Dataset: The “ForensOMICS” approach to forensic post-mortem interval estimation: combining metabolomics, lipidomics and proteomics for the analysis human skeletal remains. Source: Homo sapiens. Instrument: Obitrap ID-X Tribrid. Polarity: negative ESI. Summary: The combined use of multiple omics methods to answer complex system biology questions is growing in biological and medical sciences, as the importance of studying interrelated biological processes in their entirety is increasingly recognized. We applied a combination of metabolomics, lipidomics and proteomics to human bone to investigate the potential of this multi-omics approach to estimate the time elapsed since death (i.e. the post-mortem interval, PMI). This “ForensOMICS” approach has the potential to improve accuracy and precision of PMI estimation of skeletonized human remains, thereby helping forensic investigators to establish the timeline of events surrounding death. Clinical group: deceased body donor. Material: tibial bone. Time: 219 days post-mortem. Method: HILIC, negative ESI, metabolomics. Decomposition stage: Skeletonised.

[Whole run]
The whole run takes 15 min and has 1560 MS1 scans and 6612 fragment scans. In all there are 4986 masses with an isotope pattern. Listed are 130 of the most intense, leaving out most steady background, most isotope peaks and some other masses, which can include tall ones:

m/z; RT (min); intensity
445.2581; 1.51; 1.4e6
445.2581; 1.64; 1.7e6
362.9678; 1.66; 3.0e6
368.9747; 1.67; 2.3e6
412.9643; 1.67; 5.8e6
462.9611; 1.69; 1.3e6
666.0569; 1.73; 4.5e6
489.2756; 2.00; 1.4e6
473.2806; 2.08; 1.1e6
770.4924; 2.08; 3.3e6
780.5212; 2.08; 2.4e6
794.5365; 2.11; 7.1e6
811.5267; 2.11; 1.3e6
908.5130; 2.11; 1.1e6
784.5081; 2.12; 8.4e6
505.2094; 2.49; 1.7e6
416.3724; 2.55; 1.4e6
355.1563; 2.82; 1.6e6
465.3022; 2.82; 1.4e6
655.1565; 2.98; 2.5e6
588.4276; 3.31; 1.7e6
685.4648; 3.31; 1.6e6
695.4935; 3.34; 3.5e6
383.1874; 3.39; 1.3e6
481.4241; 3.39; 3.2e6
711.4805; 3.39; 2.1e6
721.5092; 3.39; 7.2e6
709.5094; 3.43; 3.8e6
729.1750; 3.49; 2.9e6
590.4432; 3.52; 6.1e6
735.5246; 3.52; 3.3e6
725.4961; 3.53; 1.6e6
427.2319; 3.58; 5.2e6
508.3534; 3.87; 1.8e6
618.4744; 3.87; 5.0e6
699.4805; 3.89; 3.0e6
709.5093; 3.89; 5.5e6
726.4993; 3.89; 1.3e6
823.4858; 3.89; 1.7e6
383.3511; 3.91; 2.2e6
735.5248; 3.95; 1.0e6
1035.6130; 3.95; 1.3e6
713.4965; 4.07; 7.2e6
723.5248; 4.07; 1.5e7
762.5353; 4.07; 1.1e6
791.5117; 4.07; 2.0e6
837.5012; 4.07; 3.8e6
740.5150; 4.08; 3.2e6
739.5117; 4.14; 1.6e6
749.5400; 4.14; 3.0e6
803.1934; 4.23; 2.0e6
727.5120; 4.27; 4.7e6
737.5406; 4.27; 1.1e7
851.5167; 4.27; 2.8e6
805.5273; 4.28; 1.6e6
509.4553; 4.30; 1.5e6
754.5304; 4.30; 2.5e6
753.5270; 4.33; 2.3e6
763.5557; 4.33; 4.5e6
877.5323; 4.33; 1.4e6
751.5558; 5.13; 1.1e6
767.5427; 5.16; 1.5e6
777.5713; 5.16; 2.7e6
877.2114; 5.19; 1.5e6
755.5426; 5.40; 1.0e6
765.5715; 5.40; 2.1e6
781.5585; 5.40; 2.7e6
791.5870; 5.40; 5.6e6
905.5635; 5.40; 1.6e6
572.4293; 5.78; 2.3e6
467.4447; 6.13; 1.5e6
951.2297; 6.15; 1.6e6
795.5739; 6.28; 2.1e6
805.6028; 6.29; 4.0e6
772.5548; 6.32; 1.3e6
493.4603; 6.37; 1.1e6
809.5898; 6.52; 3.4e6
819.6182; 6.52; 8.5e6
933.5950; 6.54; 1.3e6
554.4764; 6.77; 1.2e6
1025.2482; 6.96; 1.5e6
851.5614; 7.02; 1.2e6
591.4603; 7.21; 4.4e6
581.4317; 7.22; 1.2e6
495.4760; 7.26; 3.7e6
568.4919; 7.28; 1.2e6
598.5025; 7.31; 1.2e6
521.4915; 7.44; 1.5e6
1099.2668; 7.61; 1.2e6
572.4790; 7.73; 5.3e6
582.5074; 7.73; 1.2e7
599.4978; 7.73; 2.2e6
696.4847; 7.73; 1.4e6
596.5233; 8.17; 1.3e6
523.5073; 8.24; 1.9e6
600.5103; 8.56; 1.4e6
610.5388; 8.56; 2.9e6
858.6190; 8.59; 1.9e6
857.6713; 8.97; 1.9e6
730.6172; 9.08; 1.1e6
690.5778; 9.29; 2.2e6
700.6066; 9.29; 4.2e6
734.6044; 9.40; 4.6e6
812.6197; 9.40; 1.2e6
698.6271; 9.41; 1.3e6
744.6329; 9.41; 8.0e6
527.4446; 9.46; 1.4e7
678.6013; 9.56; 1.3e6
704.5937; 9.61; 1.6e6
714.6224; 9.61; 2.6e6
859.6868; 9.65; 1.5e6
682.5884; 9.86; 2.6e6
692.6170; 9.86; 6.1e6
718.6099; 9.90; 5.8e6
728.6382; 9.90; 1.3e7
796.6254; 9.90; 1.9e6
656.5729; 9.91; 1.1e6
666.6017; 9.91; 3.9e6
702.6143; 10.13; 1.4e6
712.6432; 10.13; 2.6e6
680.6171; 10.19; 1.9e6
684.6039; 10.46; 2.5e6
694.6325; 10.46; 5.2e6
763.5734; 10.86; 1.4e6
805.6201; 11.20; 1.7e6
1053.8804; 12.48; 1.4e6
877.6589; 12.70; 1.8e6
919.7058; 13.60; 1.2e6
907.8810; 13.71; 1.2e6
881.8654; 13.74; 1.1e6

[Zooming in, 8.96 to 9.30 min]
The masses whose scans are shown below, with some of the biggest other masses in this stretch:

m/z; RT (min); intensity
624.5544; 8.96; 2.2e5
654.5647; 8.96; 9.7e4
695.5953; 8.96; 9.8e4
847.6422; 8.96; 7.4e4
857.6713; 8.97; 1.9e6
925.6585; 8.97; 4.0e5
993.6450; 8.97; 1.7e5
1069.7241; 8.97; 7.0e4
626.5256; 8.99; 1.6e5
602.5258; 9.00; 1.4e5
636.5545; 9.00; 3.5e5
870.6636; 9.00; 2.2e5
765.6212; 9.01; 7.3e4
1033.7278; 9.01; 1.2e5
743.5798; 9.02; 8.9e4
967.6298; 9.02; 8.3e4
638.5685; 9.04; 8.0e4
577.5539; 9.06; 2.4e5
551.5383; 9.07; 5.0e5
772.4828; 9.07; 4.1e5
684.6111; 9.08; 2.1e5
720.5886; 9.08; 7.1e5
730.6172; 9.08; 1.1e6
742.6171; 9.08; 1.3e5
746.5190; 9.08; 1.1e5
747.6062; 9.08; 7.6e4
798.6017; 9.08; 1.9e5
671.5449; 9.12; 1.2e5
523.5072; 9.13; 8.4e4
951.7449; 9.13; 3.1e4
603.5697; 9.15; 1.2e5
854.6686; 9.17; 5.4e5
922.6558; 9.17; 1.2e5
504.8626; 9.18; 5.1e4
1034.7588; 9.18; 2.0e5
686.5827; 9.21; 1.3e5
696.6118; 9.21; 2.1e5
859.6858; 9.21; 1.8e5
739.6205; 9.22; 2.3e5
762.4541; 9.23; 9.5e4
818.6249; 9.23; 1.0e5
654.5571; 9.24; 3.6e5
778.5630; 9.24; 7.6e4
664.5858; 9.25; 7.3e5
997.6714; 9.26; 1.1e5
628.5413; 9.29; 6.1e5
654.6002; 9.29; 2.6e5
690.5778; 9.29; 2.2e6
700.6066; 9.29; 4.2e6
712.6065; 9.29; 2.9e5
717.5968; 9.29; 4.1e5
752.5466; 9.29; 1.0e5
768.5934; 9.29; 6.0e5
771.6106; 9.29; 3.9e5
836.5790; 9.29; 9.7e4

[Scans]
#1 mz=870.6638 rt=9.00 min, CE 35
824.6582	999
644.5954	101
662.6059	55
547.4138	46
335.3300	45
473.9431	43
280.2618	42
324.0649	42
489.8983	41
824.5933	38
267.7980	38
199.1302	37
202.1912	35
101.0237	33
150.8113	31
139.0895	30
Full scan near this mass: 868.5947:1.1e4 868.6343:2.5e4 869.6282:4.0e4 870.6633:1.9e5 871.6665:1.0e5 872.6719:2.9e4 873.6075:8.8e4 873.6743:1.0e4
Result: Composition C49H92NO11-; not identified further. (p = 0.99). Likely class: Sphingolipids.
Peak assignments:
280.2618 = C18H34NO-
335.3300 = C23H43O-
644.5954 = C42H78NO3-
662.6059 = C42H80NO4-
824.6582 = C48H90NO9- (loss of CH2O2)

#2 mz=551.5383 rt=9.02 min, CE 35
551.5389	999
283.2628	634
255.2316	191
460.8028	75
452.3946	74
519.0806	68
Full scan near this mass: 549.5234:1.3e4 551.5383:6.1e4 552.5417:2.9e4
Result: C36H71O3-; most likely C36H72O3 as [M-H]-. No structure assigned. A better scan would help confirm this. (p = 0.88).
Peak assignments:
255.2316 = C16H31O2-
283.2628 = C18H35O2-
551.5389 = C36H71O3- (precursor)

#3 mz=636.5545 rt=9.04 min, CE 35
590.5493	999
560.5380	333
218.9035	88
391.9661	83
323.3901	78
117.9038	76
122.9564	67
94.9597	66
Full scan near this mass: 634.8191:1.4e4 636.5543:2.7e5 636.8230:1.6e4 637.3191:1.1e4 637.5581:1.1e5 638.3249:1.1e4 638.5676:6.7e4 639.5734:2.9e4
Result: Tentative composition C39H74NO5-. (p = 0.71).
Peak assignments:
560.5380 = C37H70NO2- (loss of C2H4O3)
590.5493 = C38H72NO3- (loss of CH2O2)

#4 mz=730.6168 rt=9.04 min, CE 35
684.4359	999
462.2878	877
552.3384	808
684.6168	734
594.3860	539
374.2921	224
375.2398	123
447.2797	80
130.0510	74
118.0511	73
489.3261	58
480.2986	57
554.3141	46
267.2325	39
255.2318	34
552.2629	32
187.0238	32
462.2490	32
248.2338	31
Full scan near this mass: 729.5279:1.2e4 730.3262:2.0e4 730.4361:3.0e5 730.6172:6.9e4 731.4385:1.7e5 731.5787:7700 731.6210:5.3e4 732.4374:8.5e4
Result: Tentative composition C42H84NO8-. Another ion of the same compound would help confirm this. Some main peaks are unassigned, so the spectrum may be mixed. The spectrum may be mixed.

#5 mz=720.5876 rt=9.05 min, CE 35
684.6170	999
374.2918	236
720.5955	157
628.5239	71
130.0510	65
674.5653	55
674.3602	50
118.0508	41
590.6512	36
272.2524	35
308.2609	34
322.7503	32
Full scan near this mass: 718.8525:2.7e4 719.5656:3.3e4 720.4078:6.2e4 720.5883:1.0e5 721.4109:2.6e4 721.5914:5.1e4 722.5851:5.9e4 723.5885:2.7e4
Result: Comes out with scan 4, and together they fit one molecule, C41H83NO6, as [M+HCOO]- there and [M+Cl]- here. Tentatively the lipid Cer 41:0;O5 (C41H83NO6, [M+Cl]-). (p = 0.71).
Peak assignments:
118.0508 = C4H8NO3-
130.0510 = C5H8NO3-
374.2918 = C20H40NO5-
684.6170 = C41H82NO6- (loss of HCl)
720.5955 = C41H83ClNO6- (precursor)

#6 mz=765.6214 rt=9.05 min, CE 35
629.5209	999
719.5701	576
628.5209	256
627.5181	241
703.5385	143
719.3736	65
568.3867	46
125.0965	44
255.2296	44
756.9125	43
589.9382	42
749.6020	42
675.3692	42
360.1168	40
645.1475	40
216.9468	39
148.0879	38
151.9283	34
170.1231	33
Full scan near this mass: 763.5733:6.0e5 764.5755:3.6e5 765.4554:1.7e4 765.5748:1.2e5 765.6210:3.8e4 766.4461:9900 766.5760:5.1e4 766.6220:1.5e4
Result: Tentative composition C46H85O8-. Another ion of the same compound would help confirm this. Some main peaks are unassigned, so the spectrum may be mixed. The spectrum may be mixed.

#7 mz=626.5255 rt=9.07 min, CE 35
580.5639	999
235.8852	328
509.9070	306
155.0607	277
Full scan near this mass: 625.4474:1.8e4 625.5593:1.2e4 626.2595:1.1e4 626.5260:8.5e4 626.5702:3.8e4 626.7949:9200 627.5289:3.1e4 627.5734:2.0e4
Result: Reads as inorganic or metal-containing ion. (p = 0.65)

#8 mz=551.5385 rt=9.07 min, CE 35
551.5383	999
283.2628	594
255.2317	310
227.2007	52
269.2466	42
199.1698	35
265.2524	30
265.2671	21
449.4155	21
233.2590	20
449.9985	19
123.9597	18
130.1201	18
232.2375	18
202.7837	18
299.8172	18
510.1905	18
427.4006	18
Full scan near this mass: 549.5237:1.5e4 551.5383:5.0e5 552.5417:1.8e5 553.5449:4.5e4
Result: C36H71O3-; most likely C36H72O3 as [M-H]-. No structure assigned. (p = 0.93).
Peak assignments:
199.1698 = C12H23O2-
227.2007 = C14H27O2-
255.2317 = C16H31O2-
265.2524 = C18H33O-
269.2466 = C17H33O2-
283.2628 = C18H35O2-
551.5383 = C36H71O3- (precursor)

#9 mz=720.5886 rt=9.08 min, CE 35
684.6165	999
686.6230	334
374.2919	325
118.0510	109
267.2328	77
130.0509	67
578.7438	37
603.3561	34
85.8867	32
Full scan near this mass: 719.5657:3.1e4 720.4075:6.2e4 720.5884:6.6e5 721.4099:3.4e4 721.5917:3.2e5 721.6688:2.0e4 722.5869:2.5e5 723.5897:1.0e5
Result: Appears at about the same time as scan 4, and together they fit one molecule, C41H83NO6, as [M+HCOO]- there and [M+Cl]- here. That would make the ion C41H83ClNO6-.
Peak assignments:
118.0510 = C4H8NO3-
130.0509 = C5H8NO3-
267.2328 = C17H31O2-
374.2919 = C20H40NO5-
684.6165 = C41H82NO6- (loss of HCl)

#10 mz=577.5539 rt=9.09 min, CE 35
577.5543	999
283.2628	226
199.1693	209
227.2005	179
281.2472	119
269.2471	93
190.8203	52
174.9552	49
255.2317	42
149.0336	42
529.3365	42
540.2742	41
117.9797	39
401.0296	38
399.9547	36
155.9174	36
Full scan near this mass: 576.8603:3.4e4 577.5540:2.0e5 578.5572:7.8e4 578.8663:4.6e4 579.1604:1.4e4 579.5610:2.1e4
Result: Candidate ion formulas, none certain: C38H73O3- 0.78. If right, neutral C38H74O3, [M-H]-. If C38H73O3-: peaks explained: 283.2628 C18H35O2-, 281.2472 C18H33O2-, 269.2471 C17H33O2-, 255.2317 C16H31O2-, 227.2005 C14H27O2-, 199.1693 C12H23O2-.

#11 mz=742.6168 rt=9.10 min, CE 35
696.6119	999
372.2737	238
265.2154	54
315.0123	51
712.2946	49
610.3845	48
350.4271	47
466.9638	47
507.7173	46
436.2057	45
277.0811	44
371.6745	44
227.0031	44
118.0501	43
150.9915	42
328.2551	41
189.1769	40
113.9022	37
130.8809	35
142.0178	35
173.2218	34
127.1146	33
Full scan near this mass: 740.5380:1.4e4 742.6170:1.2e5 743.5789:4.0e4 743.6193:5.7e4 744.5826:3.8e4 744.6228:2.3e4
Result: Tentative composition C43H84NO8-. A better scan would help confirm this. (p = 0.73).
Peak assignments:
118.0501 = C4H8NO3-
265.2154 = C17H29O2-
372.2737 = C20H38NO5-
696.6119 = C42H82NO6- (loss of CH2O2)

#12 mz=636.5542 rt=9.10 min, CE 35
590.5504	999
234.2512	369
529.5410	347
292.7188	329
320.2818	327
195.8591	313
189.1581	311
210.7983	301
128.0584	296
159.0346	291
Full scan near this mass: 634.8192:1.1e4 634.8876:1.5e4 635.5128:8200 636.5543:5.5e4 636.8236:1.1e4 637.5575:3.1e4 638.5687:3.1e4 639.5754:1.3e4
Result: Tentative composition C39H74NO5-. Some main peaks are unassigned, so the spectrum may be mixed.

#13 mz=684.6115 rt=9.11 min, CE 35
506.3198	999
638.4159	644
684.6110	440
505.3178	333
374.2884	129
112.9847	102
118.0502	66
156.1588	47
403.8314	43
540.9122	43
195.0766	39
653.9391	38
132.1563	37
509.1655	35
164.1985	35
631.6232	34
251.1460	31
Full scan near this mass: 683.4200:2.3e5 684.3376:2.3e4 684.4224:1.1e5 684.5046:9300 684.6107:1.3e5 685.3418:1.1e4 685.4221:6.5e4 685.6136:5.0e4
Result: Appears at about the same time as scan 5, and the two masses fit one molecule, C41H83NO6, as [M+Cl]- there and [M-H]- here. The ion is then C41H82NO6-.

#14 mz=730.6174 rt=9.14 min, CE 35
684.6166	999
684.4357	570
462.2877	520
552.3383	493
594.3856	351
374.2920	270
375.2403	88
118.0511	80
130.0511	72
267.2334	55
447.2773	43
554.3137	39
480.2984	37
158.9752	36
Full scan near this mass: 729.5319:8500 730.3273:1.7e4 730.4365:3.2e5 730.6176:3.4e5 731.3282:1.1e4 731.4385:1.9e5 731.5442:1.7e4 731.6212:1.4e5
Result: Elutes with scan 5, and the two masses fit one molecule, C41H83NO6, as [M+Cl]- there and [M+HCOO]- here. The ion is then C42H84NO8-.

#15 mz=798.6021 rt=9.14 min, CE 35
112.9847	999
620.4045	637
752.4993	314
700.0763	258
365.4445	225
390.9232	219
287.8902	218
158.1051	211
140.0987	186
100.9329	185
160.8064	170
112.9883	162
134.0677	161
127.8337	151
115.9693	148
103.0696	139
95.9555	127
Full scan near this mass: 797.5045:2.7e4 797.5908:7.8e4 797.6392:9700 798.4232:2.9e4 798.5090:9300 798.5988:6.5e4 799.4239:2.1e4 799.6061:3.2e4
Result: Comes out with scan 5, and together they fit one molecule, C41H83NO6, as [M+Cl]- there and [M+CF3COO]- here. The ion is then C43H83F3NO8-.

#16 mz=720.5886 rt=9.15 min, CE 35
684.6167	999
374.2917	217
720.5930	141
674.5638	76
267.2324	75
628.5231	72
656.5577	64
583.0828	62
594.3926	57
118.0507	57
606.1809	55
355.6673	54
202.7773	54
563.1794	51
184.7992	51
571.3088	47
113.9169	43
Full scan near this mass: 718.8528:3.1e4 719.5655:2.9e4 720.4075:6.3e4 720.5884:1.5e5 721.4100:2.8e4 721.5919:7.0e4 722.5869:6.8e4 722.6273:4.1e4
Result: Comes out with scan 4, and the two masses fit one molecule, C41H83NO6, as [M+HCOO]- there and [M+Cl]- here. Tentatively the lipid Cer 41:0;O5 (C41H83NO6, [M+Cl]-). (p = 0.69).
Peak assignments:
118.0507 = C4H8NO3-
267.2324 = C17H31O2-
374.2917 = C20H40NO5-
684.6167 = C41H82NO6- (loss of HCl)
720.5930 = C41H83ClNO6- (precursor)

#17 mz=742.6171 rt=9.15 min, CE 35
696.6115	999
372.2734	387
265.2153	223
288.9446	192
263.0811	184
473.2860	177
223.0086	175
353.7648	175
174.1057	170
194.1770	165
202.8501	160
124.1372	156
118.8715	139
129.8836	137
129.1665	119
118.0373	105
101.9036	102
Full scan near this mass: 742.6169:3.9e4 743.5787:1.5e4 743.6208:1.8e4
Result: Tentative composition C43H84NO8-.

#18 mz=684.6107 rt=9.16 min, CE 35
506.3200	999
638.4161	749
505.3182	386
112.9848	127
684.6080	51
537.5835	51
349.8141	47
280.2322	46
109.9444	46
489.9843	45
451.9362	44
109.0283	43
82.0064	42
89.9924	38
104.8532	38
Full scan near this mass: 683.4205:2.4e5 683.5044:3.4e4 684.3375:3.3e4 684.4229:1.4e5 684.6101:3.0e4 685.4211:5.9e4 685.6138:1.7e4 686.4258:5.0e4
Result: Appears at about the same time as scan 5, and together they fit one molecule, C41H83NO6, as [M+Cl]- there and [M-H]- here. That would make the ion C41H82NO6-.

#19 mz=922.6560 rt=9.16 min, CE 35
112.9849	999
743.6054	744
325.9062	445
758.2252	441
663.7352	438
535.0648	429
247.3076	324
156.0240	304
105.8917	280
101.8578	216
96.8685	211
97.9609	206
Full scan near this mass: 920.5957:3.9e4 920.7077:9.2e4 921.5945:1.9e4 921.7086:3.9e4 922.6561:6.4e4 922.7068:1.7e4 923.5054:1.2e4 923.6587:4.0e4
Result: Tentative composition C52H93NO10P-. A better scan would help confirm this. Some main peaks are unassigned, so the spectrum may be mixed.

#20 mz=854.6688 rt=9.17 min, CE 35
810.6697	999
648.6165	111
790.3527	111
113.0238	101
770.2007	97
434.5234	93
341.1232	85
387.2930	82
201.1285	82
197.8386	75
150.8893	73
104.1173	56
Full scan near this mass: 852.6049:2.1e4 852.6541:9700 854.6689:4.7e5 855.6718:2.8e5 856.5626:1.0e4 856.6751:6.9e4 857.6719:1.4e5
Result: Composition C49H92NO10-; not identified further. A better scan would help confirm this.

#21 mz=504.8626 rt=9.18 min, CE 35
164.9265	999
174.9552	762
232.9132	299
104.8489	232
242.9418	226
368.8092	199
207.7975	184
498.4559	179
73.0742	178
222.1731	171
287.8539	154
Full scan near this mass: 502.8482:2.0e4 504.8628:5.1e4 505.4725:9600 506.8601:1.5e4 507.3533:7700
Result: Reads as inorganic or metal-containing ion. A better scan would help confirm this. (p = 0.78)

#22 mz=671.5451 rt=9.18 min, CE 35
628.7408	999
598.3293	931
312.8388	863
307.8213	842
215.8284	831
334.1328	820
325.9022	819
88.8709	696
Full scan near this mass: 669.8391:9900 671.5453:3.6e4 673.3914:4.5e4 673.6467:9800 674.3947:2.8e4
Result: Reads as inorganic or metal-containing ion. (p = 0.65)

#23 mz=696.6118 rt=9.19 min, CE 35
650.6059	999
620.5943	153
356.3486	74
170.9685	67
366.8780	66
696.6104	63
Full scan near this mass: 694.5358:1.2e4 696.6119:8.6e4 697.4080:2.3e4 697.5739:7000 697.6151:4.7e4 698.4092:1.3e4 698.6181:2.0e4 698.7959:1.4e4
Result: Tentative composition C42H82NO6-. (p = 0.85).
Peak assignments:
356.3486 = C22H46NO2-
620.5943 = C40H78NO3- (loss of C2H4O3)
650.6059 = C41H80NO4- (loss of CH2O2)
696.6104 = C42H82NO6- (precursor)

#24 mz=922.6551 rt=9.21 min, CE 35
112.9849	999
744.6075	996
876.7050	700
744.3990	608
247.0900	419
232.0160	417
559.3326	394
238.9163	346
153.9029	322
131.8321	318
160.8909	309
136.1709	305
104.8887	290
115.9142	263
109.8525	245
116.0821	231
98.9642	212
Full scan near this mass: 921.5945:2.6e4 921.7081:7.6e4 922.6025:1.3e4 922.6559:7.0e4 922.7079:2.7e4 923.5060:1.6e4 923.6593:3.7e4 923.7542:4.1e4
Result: Tentative composition C52H93NO10P-. A better scan would help confirm this. Some main peaks are unassigned, so the spectrum may be mixed.

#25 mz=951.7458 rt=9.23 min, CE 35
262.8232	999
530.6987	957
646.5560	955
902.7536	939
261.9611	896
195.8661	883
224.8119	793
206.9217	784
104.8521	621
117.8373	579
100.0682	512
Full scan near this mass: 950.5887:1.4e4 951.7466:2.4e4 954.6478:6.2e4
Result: Tentative composition C56H101O11-. What was isolated is the M+2 isotope of that ion.

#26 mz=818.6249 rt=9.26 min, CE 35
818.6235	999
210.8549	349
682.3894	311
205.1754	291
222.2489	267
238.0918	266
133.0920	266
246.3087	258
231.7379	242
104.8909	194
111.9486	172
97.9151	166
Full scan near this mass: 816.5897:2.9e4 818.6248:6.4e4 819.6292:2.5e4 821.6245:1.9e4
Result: Composition C45H89NO9P-; not identified further. A better scan would help confirm this. Some main peaks are unassigned, so the spectrum may be mixed.

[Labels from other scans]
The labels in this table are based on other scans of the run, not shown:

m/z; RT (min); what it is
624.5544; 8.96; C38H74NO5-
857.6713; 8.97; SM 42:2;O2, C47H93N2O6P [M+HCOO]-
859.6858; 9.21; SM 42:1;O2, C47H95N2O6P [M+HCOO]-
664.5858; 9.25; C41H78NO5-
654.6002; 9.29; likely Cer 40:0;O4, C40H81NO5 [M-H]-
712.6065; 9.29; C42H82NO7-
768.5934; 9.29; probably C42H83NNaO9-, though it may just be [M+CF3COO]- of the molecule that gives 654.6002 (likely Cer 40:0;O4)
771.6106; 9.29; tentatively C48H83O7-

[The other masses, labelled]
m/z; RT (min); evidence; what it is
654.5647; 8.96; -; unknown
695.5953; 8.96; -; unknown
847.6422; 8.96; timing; probably [M+Cl]- of the molecule that gives 857.6713 (SM 42:2;O2)
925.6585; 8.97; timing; probably [M+HCOO+HCOONa]- of the molecule that gives 857.6713 (SM 42:2;O2)
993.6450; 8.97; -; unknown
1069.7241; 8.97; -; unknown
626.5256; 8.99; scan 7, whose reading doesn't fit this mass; unknown
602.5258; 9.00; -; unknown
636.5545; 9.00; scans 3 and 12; tentatively C39H74NO5-
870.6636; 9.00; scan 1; C49H92NO11-
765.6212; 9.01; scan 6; tentatively C46H85O8- (the spectrum may be mixed)
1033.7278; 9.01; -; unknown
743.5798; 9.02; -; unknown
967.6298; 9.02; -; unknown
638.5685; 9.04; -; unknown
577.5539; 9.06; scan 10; unknown
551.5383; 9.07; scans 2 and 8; probably C36H72O3 [M-H]-
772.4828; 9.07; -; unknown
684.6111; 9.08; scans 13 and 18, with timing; probably [M-H]- of the molecule that gives 720.5886 (tentatively Cer 41:0;O5)
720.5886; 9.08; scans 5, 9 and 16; tentatively Cer 41:0;O5, C41H83NO6 [M+Cl]-
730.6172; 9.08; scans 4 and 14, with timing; probably [M+HCOO]- of the molecule that gives 720.5886 (tentatively Cer 41:0;O5)
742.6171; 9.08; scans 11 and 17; tentatively C43H84NO8-
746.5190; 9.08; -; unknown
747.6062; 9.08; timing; probably [M+NO3]- of the molecule that gives 720.5886 (tentatively Cer 41:0;O5)
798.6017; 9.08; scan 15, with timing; probably [M+CF3COO]- of the molecule that gives 720.5886 (tentatively Cer 41:0;O5)
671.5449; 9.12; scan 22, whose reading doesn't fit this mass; unknown
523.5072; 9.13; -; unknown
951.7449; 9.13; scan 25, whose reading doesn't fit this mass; unknown
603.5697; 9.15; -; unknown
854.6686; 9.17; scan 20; probably C49H92NO10-
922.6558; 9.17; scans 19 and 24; tentatively C52H93NO10P- (the spectrum may be mixed)
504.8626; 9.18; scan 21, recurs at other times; probably an inorganic or metal-containing ion (perhaps background, or a peak's tail)
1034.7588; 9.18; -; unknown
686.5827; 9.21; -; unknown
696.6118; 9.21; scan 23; tentatively C42H82NO6-
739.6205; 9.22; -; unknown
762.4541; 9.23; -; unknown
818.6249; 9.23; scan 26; probably C45H89NO9P- (the spectrum may be mixed)
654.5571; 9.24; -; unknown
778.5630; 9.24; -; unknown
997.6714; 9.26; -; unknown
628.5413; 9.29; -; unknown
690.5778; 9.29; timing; probably [M+Cl]- of the molecule that gives 654.6002 (likely Cer 40:0;O4)
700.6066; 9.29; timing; probably [M+HCOO]- of the molecule that gives 654.6002 (likely Cer 40:0;O4)
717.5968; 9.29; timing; probably [M+NO3]- of the molecule that gives 654.6002 (likely Cer 40:0;O4)
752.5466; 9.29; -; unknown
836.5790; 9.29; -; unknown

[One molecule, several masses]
- At 8.97 min, 3 masses probably come from one molecule, SM 42:2;O2 (C47H93N2O6P): 857.6713 [M+HCOO]-, 847.6422 [M+Cl]- and 925.6585 [M+HCOO+HCOONa]-.
- At 9.08 min, 5 masses probably come from one molecule, tentatively Cer 41:0;O5 (C41H83NO6): 720.5886 [M+Cl]-, 684.6111 [M-H]-, 730.6172 [M+HCOO]-, 747.6062 [M+NO3]- and 798.6017 [M+CF3COO]-.
- At 9.29 min, 4 masses probably come from one molecule, likely Cer 40:0;O4 (C40H81NO5): 654.6002 [M-H]-, 700.6066 [M+HCOO]-, 690.5778 [M+Cl]- and 717.5968 [M+NO3]-.